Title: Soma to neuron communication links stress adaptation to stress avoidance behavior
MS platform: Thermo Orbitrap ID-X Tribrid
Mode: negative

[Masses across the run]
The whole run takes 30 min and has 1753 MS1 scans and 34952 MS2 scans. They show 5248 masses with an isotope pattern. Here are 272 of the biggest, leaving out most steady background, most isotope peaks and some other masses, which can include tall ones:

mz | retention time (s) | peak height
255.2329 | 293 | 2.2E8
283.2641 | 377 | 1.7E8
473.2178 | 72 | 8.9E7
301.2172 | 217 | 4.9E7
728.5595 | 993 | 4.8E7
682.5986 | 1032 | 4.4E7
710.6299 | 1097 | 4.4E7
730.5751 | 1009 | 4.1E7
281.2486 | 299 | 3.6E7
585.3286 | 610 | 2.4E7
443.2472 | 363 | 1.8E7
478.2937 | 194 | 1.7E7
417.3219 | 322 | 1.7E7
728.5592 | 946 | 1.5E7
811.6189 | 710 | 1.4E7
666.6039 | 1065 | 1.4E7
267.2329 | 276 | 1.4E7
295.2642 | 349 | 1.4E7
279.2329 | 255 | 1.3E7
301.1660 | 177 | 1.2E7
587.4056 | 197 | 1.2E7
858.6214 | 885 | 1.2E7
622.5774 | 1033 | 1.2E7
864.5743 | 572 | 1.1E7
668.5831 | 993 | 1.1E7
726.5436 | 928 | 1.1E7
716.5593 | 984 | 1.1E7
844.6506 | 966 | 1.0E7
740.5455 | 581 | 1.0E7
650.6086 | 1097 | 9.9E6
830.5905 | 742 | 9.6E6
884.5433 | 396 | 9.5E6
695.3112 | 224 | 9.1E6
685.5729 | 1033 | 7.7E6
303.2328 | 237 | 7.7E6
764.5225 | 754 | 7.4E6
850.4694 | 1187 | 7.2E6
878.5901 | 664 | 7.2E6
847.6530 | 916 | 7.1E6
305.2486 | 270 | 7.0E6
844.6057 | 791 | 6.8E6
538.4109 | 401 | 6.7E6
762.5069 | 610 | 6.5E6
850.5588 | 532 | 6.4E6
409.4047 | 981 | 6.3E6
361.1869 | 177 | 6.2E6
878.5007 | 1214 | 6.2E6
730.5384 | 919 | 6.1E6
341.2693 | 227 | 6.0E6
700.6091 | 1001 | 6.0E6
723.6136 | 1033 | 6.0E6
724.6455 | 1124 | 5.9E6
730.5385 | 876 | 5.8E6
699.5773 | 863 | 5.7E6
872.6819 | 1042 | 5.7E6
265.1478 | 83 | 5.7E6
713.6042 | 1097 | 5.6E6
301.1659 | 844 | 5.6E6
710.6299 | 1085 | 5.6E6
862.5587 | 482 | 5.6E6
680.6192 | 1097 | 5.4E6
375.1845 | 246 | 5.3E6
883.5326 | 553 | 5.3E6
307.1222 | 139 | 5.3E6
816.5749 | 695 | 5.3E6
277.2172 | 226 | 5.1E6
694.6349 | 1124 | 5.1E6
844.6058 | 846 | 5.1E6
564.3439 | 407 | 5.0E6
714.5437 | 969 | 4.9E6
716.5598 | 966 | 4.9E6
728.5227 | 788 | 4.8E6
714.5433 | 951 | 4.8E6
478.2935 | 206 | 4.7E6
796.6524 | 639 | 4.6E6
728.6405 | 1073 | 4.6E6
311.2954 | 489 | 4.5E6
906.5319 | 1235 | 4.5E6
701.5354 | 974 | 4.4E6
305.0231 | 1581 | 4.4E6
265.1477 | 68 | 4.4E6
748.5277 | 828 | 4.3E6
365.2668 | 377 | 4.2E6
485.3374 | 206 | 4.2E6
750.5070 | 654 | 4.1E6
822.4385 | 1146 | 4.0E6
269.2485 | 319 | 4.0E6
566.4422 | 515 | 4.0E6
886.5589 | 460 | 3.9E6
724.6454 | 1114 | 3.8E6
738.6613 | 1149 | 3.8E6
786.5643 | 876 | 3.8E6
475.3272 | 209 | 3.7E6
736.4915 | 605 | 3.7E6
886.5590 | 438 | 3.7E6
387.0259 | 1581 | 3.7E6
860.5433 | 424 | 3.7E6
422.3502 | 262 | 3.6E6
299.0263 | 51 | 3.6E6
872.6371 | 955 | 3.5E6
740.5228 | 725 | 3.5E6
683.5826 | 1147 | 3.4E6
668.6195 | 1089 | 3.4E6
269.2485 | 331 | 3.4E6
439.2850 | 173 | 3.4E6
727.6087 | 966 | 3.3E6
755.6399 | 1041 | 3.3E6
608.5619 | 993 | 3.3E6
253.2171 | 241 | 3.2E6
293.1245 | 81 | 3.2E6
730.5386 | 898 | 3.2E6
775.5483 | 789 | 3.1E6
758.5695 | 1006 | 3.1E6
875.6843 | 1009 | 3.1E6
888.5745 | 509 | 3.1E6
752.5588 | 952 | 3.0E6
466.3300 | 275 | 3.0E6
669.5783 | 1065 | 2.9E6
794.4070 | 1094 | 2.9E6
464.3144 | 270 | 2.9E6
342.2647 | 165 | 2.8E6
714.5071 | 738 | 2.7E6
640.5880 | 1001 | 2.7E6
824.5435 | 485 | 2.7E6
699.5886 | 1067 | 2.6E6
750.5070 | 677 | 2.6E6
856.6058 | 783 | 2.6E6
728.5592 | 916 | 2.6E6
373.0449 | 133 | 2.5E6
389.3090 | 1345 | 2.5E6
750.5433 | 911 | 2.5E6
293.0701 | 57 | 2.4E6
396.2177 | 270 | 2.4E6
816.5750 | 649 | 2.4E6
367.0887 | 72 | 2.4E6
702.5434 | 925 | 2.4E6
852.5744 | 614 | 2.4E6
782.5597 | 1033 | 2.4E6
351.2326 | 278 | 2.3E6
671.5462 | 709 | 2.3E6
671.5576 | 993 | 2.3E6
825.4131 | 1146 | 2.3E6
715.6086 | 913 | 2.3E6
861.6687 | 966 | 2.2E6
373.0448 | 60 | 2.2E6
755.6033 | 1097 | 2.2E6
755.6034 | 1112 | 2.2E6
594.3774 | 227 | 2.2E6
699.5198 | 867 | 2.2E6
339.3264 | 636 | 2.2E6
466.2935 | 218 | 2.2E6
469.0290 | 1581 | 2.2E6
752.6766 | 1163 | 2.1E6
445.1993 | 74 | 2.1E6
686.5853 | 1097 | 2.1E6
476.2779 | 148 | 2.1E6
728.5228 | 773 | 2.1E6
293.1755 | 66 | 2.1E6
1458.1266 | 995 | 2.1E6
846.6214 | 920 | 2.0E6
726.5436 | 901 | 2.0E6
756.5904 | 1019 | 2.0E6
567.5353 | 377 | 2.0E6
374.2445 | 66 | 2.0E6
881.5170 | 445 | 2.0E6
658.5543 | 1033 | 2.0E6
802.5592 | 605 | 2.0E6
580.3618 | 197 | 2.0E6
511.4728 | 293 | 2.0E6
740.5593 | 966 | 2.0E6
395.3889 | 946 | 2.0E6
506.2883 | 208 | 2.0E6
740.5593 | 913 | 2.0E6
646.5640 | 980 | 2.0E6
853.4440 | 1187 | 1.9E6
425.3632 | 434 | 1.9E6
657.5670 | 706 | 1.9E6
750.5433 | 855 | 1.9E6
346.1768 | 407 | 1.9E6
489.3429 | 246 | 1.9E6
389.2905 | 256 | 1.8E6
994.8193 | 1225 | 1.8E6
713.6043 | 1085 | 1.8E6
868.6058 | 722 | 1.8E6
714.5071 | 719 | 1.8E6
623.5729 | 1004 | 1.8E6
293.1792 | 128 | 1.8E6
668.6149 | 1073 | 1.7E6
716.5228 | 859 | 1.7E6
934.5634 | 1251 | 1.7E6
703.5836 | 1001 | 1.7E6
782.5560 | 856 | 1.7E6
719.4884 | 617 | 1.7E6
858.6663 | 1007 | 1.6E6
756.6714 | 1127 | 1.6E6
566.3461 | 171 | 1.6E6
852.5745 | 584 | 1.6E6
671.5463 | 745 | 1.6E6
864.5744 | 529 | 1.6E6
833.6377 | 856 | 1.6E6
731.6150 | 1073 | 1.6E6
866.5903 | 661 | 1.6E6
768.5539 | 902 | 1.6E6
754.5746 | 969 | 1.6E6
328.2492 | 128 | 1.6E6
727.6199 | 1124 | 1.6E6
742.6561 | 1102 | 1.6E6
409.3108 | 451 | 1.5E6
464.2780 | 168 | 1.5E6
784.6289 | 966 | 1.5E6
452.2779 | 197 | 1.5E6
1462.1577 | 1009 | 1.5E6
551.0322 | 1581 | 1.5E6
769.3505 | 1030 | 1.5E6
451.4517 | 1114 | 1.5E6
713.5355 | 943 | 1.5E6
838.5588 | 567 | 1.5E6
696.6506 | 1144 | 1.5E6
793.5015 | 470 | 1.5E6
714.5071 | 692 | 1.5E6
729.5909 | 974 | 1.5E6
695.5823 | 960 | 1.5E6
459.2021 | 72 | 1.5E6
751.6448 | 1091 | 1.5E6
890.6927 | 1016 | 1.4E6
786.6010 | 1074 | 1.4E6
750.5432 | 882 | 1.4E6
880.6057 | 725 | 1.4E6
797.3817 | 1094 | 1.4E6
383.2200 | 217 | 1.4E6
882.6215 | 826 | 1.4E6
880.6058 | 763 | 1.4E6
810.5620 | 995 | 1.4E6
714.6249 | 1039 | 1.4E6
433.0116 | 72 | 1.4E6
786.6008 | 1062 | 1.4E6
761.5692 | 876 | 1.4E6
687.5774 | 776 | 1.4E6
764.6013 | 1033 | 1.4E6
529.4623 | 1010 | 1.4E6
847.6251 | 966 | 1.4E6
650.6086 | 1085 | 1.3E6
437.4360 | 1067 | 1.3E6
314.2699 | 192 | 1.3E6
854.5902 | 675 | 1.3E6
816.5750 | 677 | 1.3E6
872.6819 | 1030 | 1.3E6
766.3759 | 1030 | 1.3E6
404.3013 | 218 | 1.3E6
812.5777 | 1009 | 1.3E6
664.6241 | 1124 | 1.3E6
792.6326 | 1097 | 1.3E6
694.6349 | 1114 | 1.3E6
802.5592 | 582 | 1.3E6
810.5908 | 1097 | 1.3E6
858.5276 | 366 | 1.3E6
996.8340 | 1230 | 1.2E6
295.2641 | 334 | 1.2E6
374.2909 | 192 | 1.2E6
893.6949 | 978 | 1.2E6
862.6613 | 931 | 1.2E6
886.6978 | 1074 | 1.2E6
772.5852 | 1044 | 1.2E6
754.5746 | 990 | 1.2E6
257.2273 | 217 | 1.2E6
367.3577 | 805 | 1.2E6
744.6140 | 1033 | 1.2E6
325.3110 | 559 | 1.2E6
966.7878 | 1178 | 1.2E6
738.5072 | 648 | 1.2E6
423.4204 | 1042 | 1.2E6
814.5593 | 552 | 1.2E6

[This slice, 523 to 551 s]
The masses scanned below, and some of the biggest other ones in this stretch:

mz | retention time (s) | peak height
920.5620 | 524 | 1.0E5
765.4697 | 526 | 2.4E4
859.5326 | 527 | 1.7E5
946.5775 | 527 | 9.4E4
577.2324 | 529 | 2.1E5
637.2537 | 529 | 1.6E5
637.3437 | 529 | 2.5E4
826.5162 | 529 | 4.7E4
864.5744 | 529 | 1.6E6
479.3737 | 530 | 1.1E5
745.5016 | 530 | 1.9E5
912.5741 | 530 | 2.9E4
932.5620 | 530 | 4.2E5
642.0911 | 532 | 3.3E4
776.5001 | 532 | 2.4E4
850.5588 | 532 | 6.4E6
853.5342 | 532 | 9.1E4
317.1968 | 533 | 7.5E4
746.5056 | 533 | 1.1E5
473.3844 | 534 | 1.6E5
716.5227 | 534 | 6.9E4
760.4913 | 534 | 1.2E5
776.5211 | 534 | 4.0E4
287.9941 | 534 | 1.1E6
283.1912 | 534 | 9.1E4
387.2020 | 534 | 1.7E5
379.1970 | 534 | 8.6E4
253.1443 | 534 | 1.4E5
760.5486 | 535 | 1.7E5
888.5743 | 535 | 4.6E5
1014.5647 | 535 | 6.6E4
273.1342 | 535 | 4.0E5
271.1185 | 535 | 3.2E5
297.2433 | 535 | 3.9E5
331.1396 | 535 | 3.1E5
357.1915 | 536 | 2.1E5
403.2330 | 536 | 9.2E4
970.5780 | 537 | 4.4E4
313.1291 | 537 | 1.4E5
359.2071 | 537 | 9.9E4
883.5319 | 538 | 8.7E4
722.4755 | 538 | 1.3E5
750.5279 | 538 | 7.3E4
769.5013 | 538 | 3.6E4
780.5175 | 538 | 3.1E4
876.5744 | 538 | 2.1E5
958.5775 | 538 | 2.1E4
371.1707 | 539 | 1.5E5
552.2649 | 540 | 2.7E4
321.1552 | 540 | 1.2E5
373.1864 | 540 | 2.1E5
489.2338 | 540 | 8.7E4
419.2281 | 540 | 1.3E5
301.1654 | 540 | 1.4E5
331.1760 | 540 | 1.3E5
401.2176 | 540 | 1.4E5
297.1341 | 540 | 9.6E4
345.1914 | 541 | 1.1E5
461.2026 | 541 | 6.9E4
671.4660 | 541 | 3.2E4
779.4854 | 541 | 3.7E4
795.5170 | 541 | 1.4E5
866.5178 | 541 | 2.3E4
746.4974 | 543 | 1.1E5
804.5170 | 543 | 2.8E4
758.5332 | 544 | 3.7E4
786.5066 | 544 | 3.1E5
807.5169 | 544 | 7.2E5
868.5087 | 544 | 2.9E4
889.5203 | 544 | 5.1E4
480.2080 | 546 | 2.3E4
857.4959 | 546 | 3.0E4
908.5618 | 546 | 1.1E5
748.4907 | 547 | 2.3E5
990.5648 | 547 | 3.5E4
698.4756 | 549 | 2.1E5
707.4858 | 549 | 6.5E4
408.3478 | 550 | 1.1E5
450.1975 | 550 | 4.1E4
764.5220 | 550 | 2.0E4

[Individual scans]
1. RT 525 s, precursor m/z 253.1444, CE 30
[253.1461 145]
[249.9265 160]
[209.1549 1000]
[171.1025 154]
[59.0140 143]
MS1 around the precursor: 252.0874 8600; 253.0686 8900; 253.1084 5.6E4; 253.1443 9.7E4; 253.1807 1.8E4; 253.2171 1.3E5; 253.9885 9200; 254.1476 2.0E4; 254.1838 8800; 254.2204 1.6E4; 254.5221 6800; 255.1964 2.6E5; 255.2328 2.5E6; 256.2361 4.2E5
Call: Ion formula C14H21O4-; adduct and structure open.
Structure candidates for C14H22O4 [M-H]-, most likely first: C=C1C(=O)OC(CCCCCCCC)C1C(=O)O, p=0.08; none of these, p=0.92
Fragment ions: 253.1461 precursor; 209.1549 C13H21O2- loss of CO2; 171.1025 C9H15O3- loss of C5H6O; 59.0140 C2H3O2-

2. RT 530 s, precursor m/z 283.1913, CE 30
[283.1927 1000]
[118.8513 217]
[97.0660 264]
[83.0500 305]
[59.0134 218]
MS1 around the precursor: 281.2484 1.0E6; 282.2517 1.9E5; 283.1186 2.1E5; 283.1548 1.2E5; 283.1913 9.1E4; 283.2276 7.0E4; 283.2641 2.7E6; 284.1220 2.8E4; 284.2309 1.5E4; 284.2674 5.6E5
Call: Ion formula C16H27O4-; adduct and structure open.
Fragment ions: 283.1927 precursor; 97.0660 C6H9O-; 83.0500 C5H7O-; 59.0134 C2H3O2-

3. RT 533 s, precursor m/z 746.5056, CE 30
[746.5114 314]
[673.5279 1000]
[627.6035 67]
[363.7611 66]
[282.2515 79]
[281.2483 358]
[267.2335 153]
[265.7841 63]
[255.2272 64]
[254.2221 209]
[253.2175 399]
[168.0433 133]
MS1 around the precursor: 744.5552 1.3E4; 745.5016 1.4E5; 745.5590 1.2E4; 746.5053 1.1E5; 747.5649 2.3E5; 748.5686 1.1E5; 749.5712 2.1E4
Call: Ion formula C40H74O10P-; adduct and structure open. What was isolated is the M+1 isotope of that ion.

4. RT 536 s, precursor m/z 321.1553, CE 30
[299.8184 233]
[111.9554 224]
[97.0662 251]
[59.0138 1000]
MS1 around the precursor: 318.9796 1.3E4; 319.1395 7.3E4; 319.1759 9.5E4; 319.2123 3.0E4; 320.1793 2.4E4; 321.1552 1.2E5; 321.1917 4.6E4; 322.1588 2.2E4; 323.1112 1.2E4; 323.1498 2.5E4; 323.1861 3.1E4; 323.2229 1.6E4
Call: Ion formula C14H25O8-; adduct and structure open.
Fragment ions: 97.0662 C6H9O-; 59.0138 C2H3O2-

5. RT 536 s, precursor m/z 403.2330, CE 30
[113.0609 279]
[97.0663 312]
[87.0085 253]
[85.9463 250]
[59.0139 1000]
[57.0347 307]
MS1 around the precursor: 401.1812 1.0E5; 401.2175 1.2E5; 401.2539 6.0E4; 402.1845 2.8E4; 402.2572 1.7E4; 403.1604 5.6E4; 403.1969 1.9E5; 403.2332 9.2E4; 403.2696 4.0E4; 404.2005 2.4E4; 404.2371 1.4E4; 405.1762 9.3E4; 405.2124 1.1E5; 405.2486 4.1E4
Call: Ion formula C20H35O8-; adduct and structure open.
Fragment ions: 113.0609 C6H9O2-; 97.0663 C6H9O-; 87.0085 C3H3O3-; 59.0139 C2H3O2-; 57.0347 C3H5O-

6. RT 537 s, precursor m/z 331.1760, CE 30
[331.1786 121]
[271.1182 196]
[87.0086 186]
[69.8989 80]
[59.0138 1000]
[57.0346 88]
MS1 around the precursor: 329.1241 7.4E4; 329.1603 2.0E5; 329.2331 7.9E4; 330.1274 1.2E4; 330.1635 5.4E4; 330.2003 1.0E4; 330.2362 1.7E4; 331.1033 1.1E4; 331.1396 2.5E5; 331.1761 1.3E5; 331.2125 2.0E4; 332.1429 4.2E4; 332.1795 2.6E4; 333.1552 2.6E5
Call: Ion formula C16H27O7-; adduct and structure open.
Fragment ions: 331.1786 precursor; 271.1182 C13H19O6- loss of C3H8O; 87.0086 C3H3O3-; 59.0138 C2H3O2-; 57.0346 C3H5O-

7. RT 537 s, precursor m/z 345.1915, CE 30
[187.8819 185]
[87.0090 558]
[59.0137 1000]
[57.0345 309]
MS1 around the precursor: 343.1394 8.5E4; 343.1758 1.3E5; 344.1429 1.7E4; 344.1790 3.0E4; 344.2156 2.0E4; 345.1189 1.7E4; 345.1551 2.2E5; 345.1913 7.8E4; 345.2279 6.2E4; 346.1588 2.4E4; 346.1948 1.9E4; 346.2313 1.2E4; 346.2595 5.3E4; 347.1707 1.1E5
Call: Ion formula C17H29O7-; adduct and structure open.
Fragment ions: 87.0090 C3H3O3-; 59.0137 C2H3O2-; 57.0345 C3H5O-

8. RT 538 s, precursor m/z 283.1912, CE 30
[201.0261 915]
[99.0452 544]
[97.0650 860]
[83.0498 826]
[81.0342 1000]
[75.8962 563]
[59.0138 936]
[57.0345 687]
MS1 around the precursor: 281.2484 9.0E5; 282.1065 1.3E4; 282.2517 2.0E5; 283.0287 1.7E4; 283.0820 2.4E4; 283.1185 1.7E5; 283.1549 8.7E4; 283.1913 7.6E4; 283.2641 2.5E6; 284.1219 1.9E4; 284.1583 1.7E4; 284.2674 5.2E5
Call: Ion formula C16H27O4-; adduct and structure open.
Fragment ions: 99.0452 C5H7O2-; 97.0650 C6H9O-; 83.0498 C5H7O-; 81.0342 C5H5O-; 59.0138 C2H3O2-; 57.0345 C3H5O-

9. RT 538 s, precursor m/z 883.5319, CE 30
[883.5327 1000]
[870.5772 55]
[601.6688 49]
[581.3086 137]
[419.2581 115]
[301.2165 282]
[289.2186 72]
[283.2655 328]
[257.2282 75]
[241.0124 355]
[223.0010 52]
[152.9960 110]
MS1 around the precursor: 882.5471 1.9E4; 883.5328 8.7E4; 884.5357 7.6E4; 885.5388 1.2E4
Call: [M-H]- of PI 18:0_20:5, C47H81O13P (rule-based lipid annotation). Double-bond positions are not determined.
Fragment ions: 883.5327 precursor; 581.3086 C27H50O11P-; 419.2581 C28H35O3-; 301.2165 C20H29O2-; 257.2282 C19H29-; 241.0124 C6H10O8P-; 223.0010 C6H8O7P-; 152.9960 C3H6O5P-

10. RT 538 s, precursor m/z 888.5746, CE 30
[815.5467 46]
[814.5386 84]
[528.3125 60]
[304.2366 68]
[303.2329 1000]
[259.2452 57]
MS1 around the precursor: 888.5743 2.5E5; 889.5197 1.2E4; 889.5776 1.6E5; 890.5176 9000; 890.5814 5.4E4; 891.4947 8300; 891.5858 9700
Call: Lipid: PC 20:4_20:4 (C48H80NO8P, [M+CH3COO]-).
Fragment ions: 814.5386 C47H77NO8P- loss of C3H6O2; 303.2329 C20H31O2-

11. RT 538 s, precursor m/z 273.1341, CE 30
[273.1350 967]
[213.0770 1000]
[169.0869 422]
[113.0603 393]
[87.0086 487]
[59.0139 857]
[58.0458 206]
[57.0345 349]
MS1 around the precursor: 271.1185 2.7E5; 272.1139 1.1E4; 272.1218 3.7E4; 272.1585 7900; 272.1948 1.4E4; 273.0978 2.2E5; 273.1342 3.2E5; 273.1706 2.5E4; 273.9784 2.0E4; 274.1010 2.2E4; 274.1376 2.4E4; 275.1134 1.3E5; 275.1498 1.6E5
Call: Ion formula C13H21O6-; adduct and structure open.
Fragment ions: 273.1350 precursor; 213.0770 C10H13O5- loss of C3H8O; 169.0869 C9H13O3-; 113.0603 C6H9O2-; 87.0086 C3H3O3-; 59.0139 C2H3O2-; 57.0345 C3H5O-

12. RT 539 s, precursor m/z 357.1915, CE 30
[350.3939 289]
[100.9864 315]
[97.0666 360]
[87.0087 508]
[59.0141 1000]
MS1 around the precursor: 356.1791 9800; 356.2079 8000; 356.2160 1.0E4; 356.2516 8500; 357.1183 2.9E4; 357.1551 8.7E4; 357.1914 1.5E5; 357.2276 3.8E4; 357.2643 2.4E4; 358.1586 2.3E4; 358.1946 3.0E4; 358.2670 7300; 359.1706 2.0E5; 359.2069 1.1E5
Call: Ion formula C18H29O7-; adduct and structure open.
Fragment ions: 97.0666 C6H9O-; 87.0087 C3H3O3-; 59.0141 C2H3O2-

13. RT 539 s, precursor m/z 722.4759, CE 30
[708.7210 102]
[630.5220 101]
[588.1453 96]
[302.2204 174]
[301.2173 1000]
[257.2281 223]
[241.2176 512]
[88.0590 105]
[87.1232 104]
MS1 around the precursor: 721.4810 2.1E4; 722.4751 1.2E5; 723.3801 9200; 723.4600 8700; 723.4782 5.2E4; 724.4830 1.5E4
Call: C40H69NO8P-; most likely C40H70NO8P as [M-H]-. No structure assigned.
Fragment ions: 301.2173 C20H29O2-; 257.2281 C19H29-; 241.2176 C15H29O2-

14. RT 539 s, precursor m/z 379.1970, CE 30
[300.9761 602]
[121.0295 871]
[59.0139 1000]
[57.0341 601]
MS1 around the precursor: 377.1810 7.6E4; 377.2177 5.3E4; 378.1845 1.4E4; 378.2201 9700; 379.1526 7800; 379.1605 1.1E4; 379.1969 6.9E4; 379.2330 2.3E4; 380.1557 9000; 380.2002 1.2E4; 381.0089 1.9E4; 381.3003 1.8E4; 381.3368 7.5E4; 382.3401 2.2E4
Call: Ion formula C17H31O9-; adduct and structure open.
Fragment ions: 121.0295 C7H5O2-; 59.0139 C2H3O2-; 57.0341 C3H5O-

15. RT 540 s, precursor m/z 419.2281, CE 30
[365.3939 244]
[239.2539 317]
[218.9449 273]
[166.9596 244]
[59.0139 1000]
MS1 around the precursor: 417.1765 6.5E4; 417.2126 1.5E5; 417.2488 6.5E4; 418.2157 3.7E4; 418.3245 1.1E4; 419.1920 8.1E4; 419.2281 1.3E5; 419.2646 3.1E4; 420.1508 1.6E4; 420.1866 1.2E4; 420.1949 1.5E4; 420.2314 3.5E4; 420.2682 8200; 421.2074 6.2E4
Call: Ion formula C20H35O9-; adduct and structure open. This scan alone may not settle the call. Much of the strong signal is not assigned to this ion.

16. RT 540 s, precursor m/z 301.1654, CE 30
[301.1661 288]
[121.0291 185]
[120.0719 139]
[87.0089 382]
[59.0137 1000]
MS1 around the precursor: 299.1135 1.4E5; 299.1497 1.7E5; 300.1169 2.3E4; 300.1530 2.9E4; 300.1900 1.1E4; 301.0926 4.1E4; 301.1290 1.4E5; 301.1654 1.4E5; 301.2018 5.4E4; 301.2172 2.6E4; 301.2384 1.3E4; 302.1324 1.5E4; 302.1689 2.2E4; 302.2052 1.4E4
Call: Ion formula C15H25O6-; adduct and structure open.
Fragment ions: 301.1661 precursor; 121.0291 C7H5O2-; 87.0089 C3H3O3-; 59.0137 C2H3O2-

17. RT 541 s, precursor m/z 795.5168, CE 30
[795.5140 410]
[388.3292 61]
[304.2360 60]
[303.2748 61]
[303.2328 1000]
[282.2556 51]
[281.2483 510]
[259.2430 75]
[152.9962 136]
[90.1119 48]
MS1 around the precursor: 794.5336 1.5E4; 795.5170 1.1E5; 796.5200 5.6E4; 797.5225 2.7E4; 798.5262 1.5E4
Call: Level 3: PG 18:1_20:4 | C44H77O10P | [M-H]-.
Fragment ions: 795.5140 precursor; 303.2328 C20H31O2-; 281.2483 C18H33O2-; 259.2430 C19H31-; 152.9962 C3H6O5P-

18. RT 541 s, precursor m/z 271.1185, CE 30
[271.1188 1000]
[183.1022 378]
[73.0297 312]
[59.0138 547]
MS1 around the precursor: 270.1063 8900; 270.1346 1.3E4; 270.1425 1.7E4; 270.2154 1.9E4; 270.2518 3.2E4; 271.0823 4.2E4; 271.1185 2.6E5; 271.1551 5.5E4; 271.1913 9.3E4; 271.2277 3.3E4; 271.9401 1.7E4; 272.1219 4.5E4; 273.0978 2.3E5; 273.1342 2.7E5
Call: Ion formula C13H19O6-; adduct and structure open.
Fragment ions: 271.1188 precursor; 183.1022 C10H15O3- loss of C3H4O3; 73.0297 C3H5O2-; 59.0138 C2H3O2-

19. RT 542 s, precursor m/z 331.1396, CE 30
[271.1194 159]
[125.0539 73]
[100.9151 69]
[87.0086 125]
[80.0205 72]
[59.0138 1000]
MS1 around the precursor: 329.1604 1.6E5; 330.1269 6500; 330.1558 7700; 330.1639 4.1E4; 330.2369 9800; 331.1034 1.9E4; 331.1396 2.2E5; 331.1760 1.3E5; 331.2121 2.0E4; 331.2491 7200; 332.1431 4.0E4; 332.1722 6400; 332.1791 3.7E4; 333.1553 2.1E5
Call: Ion formula C15H23O8-; adduct and structure open.
Fragment ions: 271.1194 C13H19O6- loss of C2H4O2; 87.0086 C3H3O3-; 59.0138 C2H3O2-

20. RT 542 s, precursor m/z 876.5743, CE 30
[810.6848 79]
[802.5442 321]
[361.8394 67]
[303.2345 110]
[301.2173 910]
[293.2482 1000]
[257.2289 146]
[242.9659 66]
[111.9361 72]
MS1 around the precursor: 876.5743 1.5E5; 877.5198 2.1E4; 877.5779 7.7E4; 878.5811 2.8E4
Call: C49H83NO10P-; most likely C47H80NO8P as [M+CH3COO]-. No structure assigned.
Fragment ions: 301.2173 C20H29O2-; 293.2482 C19H33O2-

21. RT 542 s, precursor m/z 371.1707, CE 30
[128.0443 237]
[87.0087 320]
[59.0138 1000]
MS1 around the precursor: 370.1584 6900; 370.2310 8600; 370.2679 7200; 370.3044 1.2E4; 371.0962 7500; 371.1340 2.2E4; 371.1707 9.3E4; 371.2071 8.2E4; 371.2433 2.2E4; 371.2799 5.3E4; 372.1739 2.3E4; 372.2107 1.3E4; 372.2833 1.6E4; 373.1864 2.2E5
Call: Ion formula C18H27O8-; adduct and structure open.
Fragment ions: 87.0087 C3H3O3-; 59.0138 C2H3O2-

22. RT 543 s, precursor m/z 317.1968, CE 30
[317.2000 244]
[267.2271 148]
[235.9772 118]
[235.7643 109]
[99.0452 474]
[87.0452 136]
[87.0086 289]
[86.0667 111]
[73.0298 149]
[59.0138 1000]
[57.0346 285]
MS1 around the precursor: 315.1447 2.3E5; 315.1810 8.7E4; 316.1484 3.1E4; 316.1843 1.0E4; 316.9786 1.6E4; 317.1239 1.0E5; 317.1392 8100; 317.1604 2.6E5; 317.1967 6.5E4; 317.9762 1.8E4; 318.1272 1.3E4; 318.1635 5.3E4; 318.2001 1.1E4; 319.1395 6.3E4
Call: Ion formula C16H29O6-; adduct and structure open.
Fragment ions: 317.2000 precursor; 99.0452 C5H7O2-; 87.0452 C4H7O2-; 87.0086 C3H3O3-; 73.0298 C3H5O2-; 59.0138 C2H3O2-; 57.0346 C3H5O-

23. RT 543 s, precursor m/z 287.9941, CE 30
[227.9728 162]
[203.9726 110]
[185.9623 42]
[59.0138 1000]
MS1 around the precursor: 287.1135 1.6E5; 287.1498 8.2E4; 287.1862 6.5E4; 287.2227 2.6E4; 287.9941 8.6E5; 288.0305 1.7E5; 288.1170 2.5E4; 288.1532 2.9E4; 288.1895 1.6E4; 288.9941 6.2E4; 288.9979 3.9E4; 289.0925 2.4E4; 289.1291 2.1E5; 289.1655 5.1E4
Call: Neutral losses: C2H4O2 to 227.9728. Formula: undetermined. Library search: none.

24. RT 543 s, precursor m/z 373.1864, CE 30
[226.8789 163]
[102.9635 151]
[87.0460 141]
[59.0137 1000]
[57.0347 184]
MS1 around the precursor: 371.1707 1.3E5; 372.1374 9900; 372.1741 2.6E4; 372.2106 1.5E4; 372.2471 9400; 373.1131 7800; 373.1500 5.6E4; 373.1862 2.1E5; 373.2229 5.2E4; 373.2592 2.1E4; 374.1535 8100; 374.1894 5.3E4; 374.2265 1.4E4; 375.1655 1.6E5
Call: Ion formula C18H29O8-; adduct and structure open.
Fragment ions: 87.0460 C4H7O2-; 59.0137 C2H3O2-; 57.0347 C3H5O-

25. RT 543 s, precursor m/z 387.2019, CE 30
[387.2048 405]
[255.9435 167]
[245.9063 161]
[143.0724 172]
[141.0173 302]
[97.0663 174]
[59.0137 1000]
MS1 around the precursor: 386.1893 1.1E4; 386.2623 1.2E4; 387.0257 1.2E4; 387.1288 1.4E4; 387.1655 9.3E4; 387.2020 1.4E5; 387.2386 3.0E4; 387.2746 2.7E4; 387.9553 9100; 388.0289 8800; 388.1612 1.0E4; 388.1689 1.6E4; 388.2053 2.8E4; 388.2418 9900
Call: Ion formula C19H31O8-; adduct and structure open. This scan alone may not settle the call. The spectrum may be mixed.
Fragment ions: 387.2048 precursor; 97.0663 C6H9O-; 59.0137 C2H3O2-

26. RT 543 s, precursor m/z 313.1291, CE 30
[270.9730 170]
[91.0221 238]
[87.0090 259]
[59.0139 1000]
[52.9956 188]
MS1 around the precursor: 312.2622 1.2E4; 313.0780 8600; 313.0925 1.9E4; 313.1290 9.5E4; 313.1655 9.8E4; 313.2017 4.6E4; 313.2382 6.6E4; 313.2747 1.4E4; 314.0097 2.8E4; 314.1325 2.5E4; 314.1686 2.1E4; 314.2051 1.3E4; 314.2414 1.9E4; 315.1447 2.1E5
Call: Ion formula probably C15H21O7-. The spectrum may be mixed.
Fragment ions: 87.0090 C3H3O3-; 59.0139 C2H3O2-

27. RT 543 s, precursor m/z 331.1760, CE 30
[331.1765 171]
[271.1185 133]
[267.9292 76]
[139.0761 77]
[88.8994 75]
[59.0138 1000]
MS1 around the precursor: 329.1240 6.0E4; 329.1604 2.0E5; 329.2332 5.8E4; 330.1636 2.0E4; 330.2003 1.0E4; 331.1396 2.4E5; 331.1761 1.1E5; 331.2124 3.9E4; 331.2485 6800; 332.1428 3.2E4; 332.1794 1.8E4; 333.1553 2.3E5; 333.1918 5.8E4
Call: Ion formula probably C16H27O7-. The spectrum may be mixed.
Fragment ions: 331.1765 precursor; 271.1185 C13H19O6- loss of C3H8O; 139.0761 C8H11O2-; 59.0138 C2H3O2-

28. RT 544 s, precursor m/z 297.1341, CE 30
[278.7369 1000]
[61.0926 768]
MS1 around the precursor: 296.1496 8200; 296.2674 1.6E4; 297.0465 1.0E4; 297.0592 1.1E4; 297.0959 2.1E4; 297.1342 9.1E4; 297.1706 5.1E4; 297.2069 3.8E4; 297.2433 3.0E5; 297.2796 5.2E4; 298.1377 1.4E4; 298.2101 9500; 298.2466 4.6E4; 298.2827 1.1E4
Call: Ion formula probably C15H21O6-. This scan alone may not settle the call. The spectrum may be mixed.

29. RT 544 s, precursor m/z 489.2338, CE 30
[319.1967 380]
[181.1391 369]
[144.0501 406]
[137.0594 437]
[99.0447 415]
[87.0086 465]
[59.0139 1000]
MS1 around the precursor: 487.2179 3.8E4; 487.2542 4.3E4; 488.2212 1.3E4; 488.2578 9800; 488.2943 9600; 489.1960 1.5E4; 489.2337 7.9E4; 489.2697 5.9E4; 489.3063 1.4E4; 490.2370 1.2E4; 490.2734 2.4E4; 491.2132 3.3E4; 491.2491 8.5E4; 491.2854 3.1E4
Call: Ion formula probably C23H37O11-. This scan alone may not settle the call. The spectrum may be mixed.
Fragment ions: 99.0447 C5H7O2-; 87.0086 C3H3O3-; 59.0139 C2H3O2-

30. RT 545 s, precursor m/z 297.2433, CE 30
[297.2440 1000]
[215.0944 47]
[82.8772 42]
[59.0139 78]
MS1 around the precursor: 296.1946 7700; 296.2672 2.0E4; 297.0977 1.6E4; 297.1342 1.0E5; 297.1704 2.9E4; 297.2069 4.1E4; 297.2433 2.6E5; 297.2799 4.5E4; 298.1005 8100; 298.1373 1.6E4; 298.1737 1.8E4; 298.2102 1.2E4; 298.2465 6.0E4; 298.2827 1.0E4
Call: Ion formula probably C18H33O3-.

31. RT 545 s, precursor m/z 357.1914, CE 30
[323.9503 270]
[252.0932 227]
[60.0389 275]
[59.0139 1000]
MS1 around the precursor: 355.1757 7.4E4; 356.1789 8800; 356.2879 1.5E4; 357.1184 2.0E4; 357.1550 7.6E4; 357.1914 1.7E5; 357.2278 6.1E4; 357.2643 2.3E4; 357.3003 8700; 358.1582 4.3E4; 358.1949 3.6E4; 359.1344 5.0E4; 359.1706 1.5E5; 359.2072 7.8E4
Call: Ion formula probably C18H29O7-. The spectrum may be mixed.
Fragment ions: 59.0139 C2H3O2-

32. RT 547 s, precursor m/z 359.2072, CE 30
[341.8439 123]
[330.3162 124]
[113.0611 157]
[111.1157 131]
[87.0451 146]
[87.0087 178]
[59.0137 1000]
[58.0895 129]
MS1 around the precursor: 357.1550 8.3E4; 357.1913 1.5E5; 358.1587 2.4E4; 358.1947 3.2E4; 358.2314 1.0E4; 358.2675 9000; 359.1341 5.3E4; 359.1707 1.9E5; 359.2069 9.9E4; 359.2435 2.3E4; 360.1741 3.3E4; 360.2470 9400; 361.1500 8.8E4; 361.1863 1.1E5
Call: Ion formula C18H31O7-; adduct and structure open.
Fragment ions: 113.0611 C6H9O2-; 87.0451 C4H7O2-; 87.0087 C3H3O3-; 59.0137 C2H3O2-

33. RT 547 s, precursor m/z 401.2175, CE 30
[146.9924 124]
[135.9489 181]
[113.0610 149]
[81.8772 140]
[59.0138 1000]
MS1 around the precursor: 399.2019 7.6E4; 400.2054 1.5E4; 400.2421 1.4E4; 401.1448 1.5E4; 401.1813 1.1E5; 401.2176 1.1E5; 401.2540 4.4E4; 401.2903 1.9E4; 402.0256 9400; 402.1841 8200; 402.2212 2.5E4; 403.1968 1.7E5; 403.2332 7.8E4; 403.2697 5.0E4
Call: Ion formula C20H33O8-; adduct and structure open.
Fragment ions: 113.0610 C6H9O2-; 59.0138 C2H3O2-

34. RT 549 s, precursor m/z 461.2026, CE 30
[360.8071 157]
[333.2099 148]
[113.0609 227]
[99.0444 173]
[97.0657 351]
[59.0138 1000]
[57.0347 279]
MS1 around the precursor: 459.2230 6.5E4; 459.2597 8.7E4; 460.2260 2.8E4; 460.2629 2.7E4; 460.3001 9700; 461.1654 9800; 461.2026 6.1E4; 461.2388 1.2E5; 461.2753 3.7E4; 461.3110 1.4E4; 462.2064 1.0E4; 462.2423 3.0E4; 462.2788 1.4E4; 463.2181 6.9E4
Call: Ion formula C21H33O11-; adduct and structure open.
Fragment ions: 113.0609 C6H9O2-; 99.0444 C5H7O2-; 97.0657 C6H9O-; 59.0138 C2H3O2-; 57.0347 C3H5O-

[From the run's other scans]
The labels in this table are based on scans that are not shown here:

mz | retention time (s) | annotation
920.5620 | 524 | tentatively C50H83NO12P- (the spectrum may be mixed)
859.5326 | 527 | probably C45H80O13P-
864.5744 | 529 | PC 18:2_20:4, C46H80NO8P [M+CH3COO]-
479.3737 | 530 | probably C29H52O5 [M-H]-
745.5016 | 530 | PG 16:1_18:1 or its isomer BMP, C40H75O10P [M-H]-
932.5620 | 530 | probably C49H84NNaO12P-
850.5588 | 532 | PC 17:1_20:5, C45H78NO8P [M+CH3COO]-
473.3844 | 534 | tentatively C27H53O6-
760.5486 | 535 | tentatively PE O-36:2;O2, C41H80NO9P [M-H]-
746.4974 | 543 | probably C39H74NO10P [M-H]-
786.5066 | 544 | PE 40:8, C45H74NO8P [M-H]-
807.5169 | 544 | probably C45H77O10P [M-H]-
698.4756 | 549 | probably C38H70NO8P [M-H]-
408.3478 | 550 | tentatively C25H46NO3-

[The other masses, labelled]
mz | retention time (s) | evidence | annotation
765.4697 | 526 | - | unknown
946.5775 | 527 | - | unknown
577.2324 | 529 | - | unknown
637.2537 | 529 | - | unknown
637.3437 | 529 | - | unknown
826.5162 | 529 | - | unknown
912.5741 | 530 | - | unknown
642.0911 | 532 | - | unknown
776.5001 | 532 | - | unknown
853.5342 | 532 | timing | probably [M+NO3]- of the molecule that gives 850.5588 (PC 17:1_20:5)
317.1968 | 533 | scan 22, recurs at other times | C16H29O6- (perhaps background, or a peak's tail)
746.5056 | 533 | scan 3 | perhaps an isotope peak of C40H74O10P-
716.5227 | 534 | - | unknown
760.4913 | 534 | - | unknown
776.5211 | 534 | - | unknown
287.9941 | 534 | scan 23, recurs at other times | unknown (perhaps background, or a peak's tail)
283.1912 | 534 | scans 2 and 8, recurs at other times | C16H27O4- (perhaps background, or a peak's tail)
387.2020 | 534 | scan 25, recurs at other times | probably C19H31O8- (the spectrum may be mixed) (perhaps background, or a peak's tail)
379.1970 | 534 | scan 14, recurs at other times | C17H31O9- (perhaps background, or a peak's tail)
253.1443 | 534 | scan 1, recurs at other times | C14H21O4- (perhaps background, or a peak's tail)
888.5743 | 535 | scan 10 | PC 20:4_20:4, C48H80NO8P [M+CH3COO]-
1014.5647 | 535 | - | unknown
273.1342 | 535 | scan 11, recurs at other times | C13H21O6- (perhaps background, or a peak's tail)
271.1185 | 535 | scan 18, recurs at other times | C13H19O6- (perhaps background, or a peak's tail)
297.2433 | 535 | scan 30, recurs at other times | tentatively C18H33O3- (perhaps background, or a peak's tail)
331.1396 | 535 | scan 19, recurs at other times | C15H23O8- (perhaps background, or a peak's tail)
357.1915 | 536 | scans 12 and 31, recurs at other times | C18H29O7- (perhaps background, or a peak's tail)
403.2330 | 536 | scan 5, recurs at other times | C20H35O8- (perhaps background, or a peak's tail)
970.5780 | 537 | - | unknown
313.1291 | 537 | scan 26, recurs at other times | tentatively C15H21O7- (the spectrum may be mixed) (perhaps background, or a peak's tail)
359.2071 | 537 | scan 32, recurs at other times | C18H31O7- (perhaps background, or a peak's tail)
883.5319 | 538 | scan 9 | PI 18:0_20:5, C47H81O13P [M-H]-
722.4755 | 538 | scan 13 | probably C40H70NO8P [M-H]-
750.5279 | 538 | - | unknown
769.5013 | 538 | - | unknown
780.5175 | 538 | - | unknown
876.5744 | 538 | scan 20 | probably C47H80NO8P [M+CH3COO]-
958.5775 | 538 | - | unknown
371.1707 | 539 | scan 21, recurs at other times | C18H27O8- (perhaps background, or a peak's tail)
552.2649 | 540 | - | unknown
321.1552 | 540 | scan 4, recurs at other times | C14H25O8- (perhaps background, or a peak's tail)
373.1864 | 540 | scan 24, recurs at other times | C18H29O8- (perhaps background, or a peak's tail)
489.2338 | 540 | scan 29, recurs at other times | tentatively C23H37O11- (the spectrum may be mixed) (perhaps background, or a peak's tail)
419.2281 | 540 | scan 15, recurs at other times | probably C20H35O9- (the spectrum may be mixed) (perhaps background, or a peak's tail)
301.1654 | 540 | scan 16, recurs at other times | C15H25O6- (perhaps background, or a peak's tail)
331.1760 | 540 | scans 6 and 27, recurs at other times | C16H27O7- (perhaps background, or a peak's tail)
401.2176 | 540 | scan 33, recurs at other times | C20H33O8- (perhaps background, or a peak's tail)
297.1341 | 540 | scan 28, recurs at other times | tentatively C15H21O6- (the spectrum may be mixed) (perhaps background, or a peak's tail)
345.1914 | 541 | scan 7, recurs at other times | C17H29O7- (perhaps background, or a peak's tail)
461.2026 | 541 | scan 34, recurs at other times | C21H33O11- (perhaps background, or a peak's tail)
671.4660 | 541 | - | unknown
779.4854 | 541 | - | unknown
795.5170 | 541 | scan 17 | PG 18:1_20:4 or its isomer BMP, C44H77O10P [M-H]-
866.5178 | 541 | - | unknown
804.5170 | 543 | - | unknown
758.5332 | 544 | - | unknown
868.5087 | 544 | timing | probably [M-H+CH3COONa]- of the molecule that gives 786.5066 (PE 40:8)
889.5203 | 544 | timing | probably [M-H+CH3COONa]- of the molecule that gives 807.5169 (C45H77O10P)
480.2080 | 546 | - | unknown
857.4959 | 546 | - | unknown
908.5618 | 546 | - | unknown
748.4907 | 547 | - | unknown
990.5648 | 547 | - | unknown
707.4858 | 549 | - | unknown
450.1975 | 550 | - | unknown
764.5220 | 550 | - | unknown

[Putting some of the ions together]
- At 532 s, 2 masses probably come from one molecule, PC 17:1_20:5 (C45H78NO8P): 850.5588 [M+CH3COO]- and 853.5342 [M+NO3]-.
- At 544 s, 2 masses probably come from one molecule, PE 40:8 (C45H74NO8P): 786.5066 [M-H]- and 868.5087 [M-H+CH3COONa]-.
- At 544 s, 2 masses probably come from one molecule, C45H77O10P: 807.5169 [M-H]- and 889.5203 [M-H+CH3COONa]-.